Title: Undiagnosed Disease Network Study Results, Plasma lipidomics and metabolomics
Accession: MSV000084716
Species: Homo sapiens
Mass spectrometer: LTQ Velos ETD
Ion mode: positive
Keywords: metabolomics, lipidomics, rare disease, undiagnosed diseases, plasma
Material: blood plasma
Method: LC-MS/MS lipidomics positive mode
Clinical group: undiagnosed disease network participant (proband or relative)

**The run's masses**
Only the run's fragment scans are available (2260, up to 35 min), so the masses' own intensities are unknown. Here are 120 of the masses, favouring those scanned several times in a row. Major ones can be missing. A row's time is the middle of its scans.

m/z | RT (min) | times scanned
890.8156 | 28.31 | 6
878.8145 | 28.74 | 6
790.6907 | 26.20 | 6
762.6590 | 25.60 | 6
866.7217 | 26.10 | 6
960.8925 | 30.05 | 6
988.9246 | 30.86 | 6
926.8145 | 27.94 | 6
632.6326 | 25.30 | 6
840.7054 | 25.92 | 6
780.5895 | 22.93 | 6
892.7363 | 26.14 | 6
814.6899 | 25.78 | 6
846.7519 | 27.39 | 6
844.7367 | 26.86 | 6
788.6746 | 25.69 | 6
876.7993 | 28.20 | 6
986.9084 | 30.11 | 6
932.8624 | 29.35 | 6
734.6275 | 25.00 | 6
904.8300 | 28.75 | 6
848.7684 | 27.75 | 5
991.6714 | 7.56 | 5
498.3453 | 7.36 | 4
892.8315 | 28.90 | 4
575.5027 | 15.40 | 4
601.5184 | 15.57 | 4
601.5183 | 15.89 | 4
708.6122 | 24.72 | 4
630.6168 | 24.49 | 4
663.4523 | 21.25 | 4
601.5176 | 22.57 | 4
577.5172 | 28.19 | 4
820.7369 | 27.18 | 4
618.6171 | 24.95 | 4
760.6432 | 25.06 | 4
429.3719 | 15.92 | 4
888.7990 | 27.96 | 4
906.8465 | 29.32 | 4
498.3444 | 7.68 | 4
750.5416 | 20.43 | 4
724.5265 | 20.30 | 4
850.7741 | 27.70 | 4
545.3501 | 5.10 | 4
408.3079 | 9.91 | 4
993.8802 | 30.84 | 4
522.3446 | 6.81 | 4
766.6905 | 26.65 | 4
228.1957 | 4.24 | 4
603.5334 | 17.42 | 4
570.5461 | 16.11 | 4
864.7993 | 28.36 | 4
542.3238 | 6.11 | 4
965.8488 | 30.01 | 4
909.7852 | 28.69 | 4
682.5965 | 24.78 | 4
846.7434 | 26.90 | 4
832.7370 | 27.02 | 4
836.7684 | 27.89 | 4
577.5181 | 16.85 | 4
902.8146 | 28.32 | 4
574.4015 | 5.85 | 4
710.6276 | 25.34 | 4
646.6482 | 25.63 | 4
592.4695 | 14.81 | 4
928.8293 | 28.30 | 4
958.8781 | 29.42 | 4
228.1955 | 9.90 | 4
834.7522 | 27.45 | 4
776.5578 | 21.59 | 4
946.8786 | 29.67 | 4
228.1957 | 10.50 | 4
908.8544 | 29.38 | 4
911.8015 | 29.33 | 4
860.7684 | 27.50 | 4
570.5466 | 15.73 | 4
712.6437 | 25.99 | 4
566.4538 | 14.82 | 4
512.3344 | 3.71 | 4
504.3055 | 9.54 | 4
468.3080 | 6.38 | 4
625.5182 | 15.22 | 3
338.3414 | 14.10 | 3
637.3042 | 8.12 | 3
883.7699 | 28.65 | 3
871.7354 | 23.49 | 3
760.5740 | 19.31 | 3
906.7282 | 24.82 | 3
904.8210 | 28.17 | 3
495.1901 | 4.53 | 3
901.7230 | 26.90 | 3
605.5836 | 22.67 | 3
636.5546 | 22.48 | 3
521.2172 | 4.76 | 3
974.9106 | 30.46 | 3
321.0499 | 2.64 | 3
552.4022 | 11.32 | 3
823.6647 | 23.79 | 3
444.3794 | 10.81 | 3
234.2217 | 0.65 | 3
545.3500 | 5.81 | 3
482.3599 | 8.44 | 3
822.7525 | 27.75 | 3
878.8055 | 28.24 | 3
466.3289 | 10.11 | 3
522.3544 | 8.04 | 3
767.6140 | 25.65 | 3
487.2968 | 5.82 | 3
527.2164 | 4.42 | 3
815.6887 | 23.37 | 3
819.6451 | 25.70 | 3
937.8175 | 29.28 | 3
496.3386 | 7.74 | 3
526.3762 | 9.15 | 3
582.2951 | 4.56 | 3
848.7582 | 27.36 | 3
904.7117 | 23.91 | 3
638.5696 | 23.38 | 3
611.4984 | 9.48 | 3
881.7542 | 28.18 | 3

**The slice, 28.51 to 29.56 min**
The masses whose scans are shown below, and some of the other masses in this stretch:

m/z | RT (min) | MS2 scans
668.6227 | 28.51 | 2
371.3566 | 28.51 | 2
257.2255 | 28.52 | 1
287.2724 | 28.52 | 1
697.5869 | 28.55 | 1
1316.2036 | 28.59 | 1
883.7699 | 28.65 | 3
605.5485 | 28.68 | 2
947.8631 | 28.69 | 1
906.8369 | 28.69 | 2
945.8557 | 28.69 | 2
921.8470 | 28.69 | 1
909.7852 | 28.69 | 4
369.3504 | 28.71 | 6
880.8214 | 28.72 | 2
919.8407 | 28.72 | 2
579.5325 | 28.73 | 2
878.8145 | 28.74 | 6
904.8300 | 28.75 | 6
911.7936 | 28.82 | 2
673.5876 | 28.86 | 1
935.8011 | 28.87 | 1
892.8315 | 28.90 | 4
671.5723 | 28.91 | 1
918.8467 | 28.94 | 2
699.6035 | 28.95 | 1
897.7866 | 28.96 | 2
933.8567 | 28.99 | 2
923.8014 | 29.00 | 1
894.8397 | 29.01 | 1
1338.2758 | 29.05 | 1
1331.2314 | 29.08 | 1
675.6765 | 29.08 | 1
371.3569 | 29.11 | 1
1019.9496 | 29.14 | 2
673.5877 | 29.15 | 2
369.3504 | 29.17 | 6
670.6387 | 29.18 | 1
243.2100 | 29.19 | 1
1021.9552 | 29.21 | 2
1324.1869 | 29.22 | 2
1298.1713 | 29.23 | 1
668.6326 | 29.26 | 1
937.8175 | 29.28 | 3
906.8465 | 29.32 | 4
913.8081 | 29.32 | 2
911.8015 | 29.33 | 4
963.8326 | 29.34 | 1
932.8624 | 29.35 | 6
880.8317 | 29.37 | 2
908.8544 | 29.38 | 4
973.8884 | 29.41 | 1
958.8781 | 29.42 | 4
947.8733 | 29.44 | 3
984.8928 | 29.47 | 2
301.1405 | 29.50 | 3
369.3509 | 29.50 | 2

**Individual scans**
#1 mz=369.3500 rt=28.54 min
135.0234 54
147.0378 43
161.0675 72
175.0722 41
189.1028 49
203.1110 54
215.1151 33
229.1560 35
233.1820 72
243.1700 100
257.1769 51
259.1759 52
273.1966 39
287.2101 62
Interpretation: Composition C27H45+; not identified further. This scan alone may not settle the call. Much of the strong signal is not assigned to this ion.

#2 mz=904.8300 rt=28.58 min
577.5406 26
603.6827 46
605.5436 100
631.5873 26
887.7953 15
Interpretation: Best ion formula, uncertain: C57H110NO6+.

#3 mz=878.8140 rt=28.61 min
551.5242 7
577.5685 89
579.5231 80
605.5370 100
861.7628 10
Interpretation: Best ion formula, uncertain: C55H108NO6+.
Peak assignments: 605.5370: C38H71NO4+•

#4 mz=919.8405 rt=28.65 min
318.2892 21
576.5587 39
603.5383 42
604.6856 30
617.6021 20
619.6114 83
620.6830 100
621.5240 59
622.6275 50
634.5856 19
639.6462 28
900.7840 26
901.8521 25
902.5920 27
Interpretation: Best ion formula, uncertain: C57H111N2O6+. This ion alone may not settle the call.
Peak assignments: 619.6114: C40H79N2O2+ | 639.6462: C45H83O+

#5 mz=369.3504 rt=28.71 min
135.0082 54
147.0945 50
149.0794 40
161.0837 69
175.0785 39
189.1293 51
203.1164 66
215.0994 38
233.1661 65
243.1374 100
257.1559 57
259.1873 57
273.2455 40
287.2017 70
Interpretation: Best ion formula, uncertain: C27H45+. This scan alone may not settle the call. Much of the strong signal is not assigned to this ion.

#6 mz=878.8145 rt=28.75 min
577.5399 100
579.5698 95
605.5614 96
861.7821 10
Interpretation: Composition C55H108NO6+; not identified further. Likely class: Glycerolipids. This scan alone may not settle the call.
Peak assignments: 579.5698: C38H75O3+

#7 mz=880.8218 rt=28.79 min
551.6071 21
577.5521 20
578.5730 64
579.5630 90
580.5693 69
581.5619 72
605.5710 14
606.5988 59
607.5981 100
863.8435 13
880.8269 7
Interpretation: Best ion formula, uncertain: C55H108NO6+. The selected precursor is its M+2 isotope peak.

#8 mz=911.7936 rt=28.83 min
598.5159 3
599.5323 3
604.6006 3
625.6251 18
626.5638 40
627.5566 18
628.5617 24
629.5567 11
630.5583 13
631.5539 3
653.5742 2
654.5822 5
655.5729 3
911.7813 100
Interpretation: Best ion formula, uncertain: C57H106NaO6+.

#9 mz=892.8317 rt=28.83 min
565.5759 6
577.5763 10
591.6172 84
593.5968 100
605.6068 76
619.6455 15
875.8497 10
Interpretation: Composition C56H110NO6+; not identified further. This scan alone may not settle the call.

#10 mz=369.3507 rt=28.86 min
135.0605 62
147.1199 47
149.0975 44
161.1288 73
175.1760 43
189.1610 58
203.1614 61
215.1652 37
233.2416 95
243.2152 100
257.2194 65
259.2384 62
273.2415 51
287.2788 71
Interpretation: Best ion formula, uncertain: C27H45+. This scan alone may not settle the call. Much of the strong signal is not assigned to this ion.

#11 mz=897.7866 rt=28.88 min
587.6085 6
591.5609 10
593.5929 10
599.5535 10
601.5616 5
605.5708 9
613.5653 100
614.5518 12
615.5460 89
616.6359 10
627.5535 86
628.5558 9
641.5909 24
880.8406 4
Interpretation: Best ion formula, uncertain: C56H106NaO6+. This scan alone may not settle the call.

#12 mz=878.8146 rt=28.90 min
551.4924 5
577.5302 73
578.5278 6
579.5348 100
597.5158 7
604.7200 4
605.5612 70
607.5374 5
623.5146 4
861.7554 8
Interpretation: Composition C55H108NO6+; not identified further. This scan alone may not settle the call.

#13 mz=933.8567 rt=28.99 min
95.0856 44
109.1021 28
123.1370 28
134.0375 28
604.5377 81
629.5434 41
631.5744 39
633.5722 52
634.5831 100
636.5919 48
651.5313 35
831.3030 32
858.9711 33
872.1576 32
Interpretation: Best ion formula, uncertain: C58H113N2O6+. This scan alone may not settle the call.

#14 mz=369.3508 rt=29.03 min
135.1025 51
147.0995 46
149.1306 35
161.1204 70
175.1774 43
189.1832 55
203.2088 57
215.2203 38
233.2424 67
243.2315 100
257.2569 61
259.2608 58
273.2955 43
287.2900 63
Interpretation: Composition C27H45+; not identified further. This scan alone may not settle the call. Much of the strong signal is not assigned to this ion.

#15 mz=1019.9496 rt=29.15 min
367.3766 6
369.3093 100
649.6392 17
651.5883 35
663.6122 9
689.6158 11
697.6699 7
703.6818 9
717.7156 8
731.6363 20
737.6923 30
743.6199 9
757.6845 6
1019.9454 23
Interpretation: Best ion formula, uncertain: C72H123O2+. This scan alone may not settle the call. Much of the strong signal is not assigned to this ion.

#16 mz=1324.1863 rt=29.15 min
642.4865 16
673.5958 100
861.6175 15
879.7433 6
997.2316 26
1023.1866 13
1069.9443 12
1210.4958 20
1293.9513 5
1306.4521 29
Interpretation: Best ion formula, uncertain: C90H156NaO4+. This ion alone may not settle the call.

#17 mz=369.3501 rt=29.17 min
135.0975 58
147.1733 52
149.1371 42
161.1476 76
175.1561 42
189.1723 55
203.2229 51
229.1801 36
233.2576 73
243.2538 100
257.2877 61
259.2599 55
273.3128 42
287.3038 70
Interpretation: Best ion formula, uncertain: C27H45+. This scan alone may not settle the call. Much of the strong signal is not assigned to this ion.

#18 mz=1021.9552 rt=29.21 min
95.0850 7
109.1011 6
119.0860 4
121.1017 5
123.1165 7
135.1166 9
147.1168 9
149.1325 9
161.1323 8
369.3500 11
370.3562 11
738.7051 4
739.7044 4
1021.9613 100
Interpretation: Best ion formula, uncertain: C72H123O2+. The selected precursor is its M+2 isotope peak.

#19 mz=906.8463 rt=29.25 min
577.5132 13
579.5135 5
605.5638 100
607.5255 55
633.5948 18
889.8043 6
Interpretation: Composition C57H112NO6+; not identified further.

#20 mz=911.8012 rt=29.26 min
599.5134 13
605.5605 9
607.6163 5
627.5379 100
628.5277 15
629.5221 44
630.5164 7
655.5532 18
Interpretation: Composition C57H108NaO6+; not identified further. This scan alone may not settle the call.

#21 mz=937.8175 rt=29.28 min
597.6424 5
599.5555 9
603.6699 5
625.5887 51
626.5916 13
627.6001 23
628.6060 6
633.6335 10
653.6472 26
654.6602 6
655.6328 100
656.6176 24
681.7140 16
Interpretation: Composition C59H110NaO6+; not identified further. This scan alone may not settle the call.

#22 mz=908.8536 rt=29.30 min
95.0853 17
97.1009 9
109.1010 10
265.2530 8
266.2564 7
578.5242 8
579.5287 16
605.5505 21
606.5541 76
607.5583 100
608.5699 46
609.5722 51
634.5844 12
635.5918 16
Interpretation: Best ion formula, uncertain: C57H112NO6+. The selected precursor is its M+2 isotope peak.

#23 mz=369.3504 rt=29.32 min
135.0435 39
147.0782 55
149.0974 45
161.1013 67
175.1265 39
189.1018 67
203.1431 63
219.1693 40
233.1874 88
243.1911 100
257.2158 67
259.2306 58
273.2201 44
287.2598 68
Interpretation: Composition C27H45+; not identified further. This scan alone may not settle the call. Much of the strong signal is not assigned to this ion.

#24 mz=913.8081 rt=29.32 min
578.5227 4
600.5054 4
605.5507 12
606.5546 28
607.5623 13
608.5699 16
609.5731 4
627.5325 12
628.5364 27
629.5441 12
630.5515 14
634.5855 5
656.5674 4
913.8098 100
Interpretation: No formula scored well. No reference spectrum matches.

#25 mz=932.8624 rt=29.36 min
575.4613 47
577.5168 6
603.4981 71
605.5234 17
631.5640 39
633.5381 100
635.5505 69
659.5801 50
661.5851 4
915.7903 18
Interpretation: Best ion formula, uncertain: C59H114NO6+.

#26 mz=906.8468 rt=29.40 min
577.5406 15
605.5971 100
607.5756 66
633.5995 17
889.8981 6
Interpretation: Best ion formula, uncertain: C57H112NO6+.

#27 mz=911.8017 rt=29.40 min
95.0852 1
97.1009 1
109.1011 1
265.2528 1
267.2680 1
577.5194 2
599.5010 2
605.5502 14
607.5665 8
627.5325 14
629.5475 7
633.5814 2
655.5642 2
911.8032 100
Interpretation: Ion C57H108NaO6+, likely [M+Na]+ of C57H108O6; structure open. Likely class: Glycerolipids.
Peak assignments: 95.0852: C7H11+ | 97.1009: C7H13+ | 109.1011: C8H13+ | 265.2528: C18H33O+ | 267.2680: C18H35O+ | 577.5194: C37H69O4+ | 599.5010: C37H68NaO4+ | 607.5665: C39H75O4+ | 627.5325: C39H72NaO4+ | 655.5642: C41H76NaO4+ | 911.8032: precursor

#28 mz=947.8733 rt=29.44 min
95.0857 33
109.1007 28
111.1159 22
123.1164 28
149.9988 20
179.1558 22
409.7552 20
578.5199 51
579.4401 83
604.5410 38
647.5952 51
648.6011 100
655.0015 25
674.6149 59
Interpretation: Best ion formula, uncertain: C59H115N2O6+. This ion alone may not settle the call.

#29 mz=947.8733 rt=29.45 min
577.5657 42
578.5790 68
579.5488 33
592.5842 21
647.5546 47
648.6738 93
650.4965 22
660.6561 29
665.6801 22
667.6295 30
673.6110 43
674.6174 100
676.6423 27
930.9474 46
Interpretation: Best ion formula, uncertain: C59H115N2O6+. This scan alone may not settle the call.

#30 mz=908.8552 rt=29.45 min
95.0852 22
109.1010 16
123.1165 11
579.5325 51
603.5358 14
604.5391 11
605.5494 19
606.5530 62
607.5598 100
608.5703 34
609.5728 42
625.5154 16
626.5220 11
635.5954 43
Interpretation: Best ion formula, uncertain: C57H112NO6+. The selected precursor is its M+2 isotope peak.

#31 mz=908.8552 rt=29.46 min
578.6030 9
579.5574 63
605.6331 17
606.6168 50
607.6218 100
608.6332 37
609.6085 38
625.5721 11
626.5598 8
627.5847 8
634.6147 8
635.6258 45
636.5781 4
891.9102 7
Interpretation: Composition C57H112NO6+; not identified further. The selected precursor is its M+2 isotope peak.

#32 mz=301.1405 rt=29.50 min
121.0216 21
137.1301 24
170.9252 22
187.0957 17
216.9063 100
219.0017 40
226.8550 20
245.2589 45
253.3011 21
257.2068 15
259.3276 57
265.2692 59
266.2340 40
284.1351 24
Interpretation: Best ion formula, uncertain: C16H22NaO4+. This scan alone may not settle the call.

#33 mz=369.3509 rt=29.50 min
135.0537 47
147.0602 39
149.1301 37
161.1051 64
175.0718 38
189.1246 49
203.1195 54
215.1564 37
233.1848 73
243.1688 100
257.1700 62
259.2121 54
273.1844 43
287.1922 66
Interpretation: Best ion formula, uncertain: C27H45+. This scan alone may not settle the call. Much of the strong signal is not assigned to this ion.

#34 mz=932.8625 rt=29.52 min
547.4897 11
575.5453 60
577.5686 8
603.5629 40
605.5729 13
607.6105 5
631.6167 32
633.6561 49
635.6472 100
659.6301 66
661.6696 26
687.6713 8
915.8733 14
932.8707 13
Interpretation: Best ion formula, uncertain: C59H114NO6+.

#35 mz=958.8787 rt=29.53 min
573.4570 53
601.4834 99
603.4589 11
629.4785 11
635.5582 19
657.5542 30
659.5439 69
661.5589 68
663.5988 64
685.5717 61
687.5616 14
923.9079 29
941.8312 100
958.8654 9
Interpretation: Best ion formula, uncertain: C61H116NO6+.

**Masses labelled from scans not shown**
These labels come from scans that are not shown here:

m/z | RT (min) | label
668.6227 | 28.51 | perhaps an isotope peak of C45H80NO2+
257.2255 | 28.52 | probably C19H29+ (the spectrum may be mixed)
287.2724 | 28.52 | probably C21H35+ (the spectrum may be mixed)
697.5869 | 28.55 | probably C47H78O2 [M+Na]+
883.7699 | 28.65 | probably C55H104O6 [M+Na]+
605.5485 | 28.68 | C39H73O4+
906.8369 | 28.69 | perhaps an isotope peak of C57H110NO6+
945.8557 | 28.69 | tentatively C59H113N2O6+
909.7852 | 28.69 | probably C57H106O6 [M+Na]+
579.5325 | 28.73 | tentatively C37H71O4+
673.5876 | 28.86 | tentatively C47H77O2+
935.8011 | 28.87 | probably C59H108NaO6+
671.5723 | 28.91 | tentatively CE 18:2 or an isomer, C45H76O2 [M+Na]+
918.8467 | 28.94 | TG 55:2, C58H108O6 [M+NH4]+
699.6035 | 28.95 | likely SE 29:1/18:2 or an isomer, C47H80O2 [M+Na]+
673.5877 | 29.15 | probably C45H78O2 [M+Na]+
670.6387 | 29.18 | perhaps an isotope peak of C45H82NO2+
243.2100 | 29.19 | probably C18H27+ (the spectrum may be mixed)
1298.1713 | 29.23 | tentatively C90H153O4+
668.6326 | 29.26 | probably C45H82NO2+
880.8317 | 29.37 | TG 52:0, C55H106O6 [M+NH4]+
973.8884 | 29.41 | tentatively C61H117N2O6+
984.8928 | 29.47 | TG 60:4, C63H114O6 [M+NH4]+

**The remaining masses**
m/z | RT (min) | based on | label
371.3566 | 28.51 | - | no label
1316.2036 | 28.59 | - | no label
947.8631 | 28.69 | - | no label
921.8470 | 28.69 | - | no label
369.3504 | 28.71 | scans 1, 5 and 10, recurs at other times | probably C27H45+ (the spectrum may be mixed) (perhaps background, or a peak's tail)
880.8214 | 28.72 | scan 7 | perhaps an isotope peak of C55H108NO6+
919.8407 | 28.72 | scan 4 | tentatively C57H111N2O6+
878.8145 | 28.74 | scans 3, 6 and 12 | tentatively C55H108NO6+
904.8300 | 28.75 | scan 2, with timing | probably [M+NH4]+ of the molecule that gives 909.7852 (C57H106O6)
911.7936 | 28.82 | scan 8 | perhaps an isotope peak of C57H106NaO6+
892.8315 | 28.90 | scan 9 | probably C56H110NO6+
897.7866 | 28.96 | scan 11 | tentatively C56H106NaO6+
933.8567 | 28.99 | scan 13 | tentatively C58H113N2O6+
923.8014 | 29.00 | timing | probably [M+Na]+ of the molecule that gives 918.8467 (TG 55:2)
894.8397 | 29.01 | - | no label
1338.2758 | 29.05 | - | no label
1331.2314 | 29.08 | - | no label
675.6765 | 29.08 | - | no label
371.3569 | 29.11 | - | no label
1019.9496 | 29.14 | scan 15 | tentatively C72H123O2+ (the spectrum may be mixed)
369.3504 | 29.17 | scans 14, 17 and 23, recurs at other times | probably C27H45+ (the spectrum may be mixed) (perhaps background, or a peak's tail)
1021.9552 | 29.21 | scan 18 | perhaps an isotope peak of C72H123O2+
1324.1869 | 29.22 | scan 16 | tentatively C90H156NaO4+
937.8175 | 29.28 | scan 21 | probably C59H110NaO6+
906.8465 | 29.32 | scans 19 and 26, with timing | probably [M+NH4]+ of the molecule that gives 911.8015 (C57H108O6)
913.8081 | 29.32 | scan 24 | no label
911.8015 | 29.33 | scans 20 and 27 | probably C57H108O6 [M+Na]+
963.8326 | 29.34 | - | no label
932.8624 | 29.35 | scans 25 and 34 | tentatively C59H114NO6+
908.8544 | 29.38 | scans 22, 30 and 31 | perhaps an isotope peak of C57H112NO6+
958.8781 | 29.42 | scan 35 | tentatively C61H116NO6+
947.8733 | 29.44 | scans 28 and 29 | tentatively C59H115N2O6+
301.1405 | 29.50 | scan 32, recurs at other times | tentatively C16H22NaO4+ (perhaps background, or a peak's tail)
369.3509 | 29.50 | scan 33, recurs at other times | tentatively C27H45+ (the spectrum may be mixed) (perhaps background, or a peak's tail)

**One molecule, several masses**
- At 28.69 min, 2 masses probably come from one molecule, C57H106O6: 909.7852 [M+Na]+ and 904.8300 [M+NH4]+.
- At 28.94 min, 2 masses probably come from one molecule, TG 55:2 (C58H108O6): 918.8467 [M+NH4]+ and 923.8014 [M+Na]+.
- At 29.33 min, 2 masses probably come from one molecule, C57H108O6: 911.8015 [M+Na]+ and 906.8465 [M+NH4]+.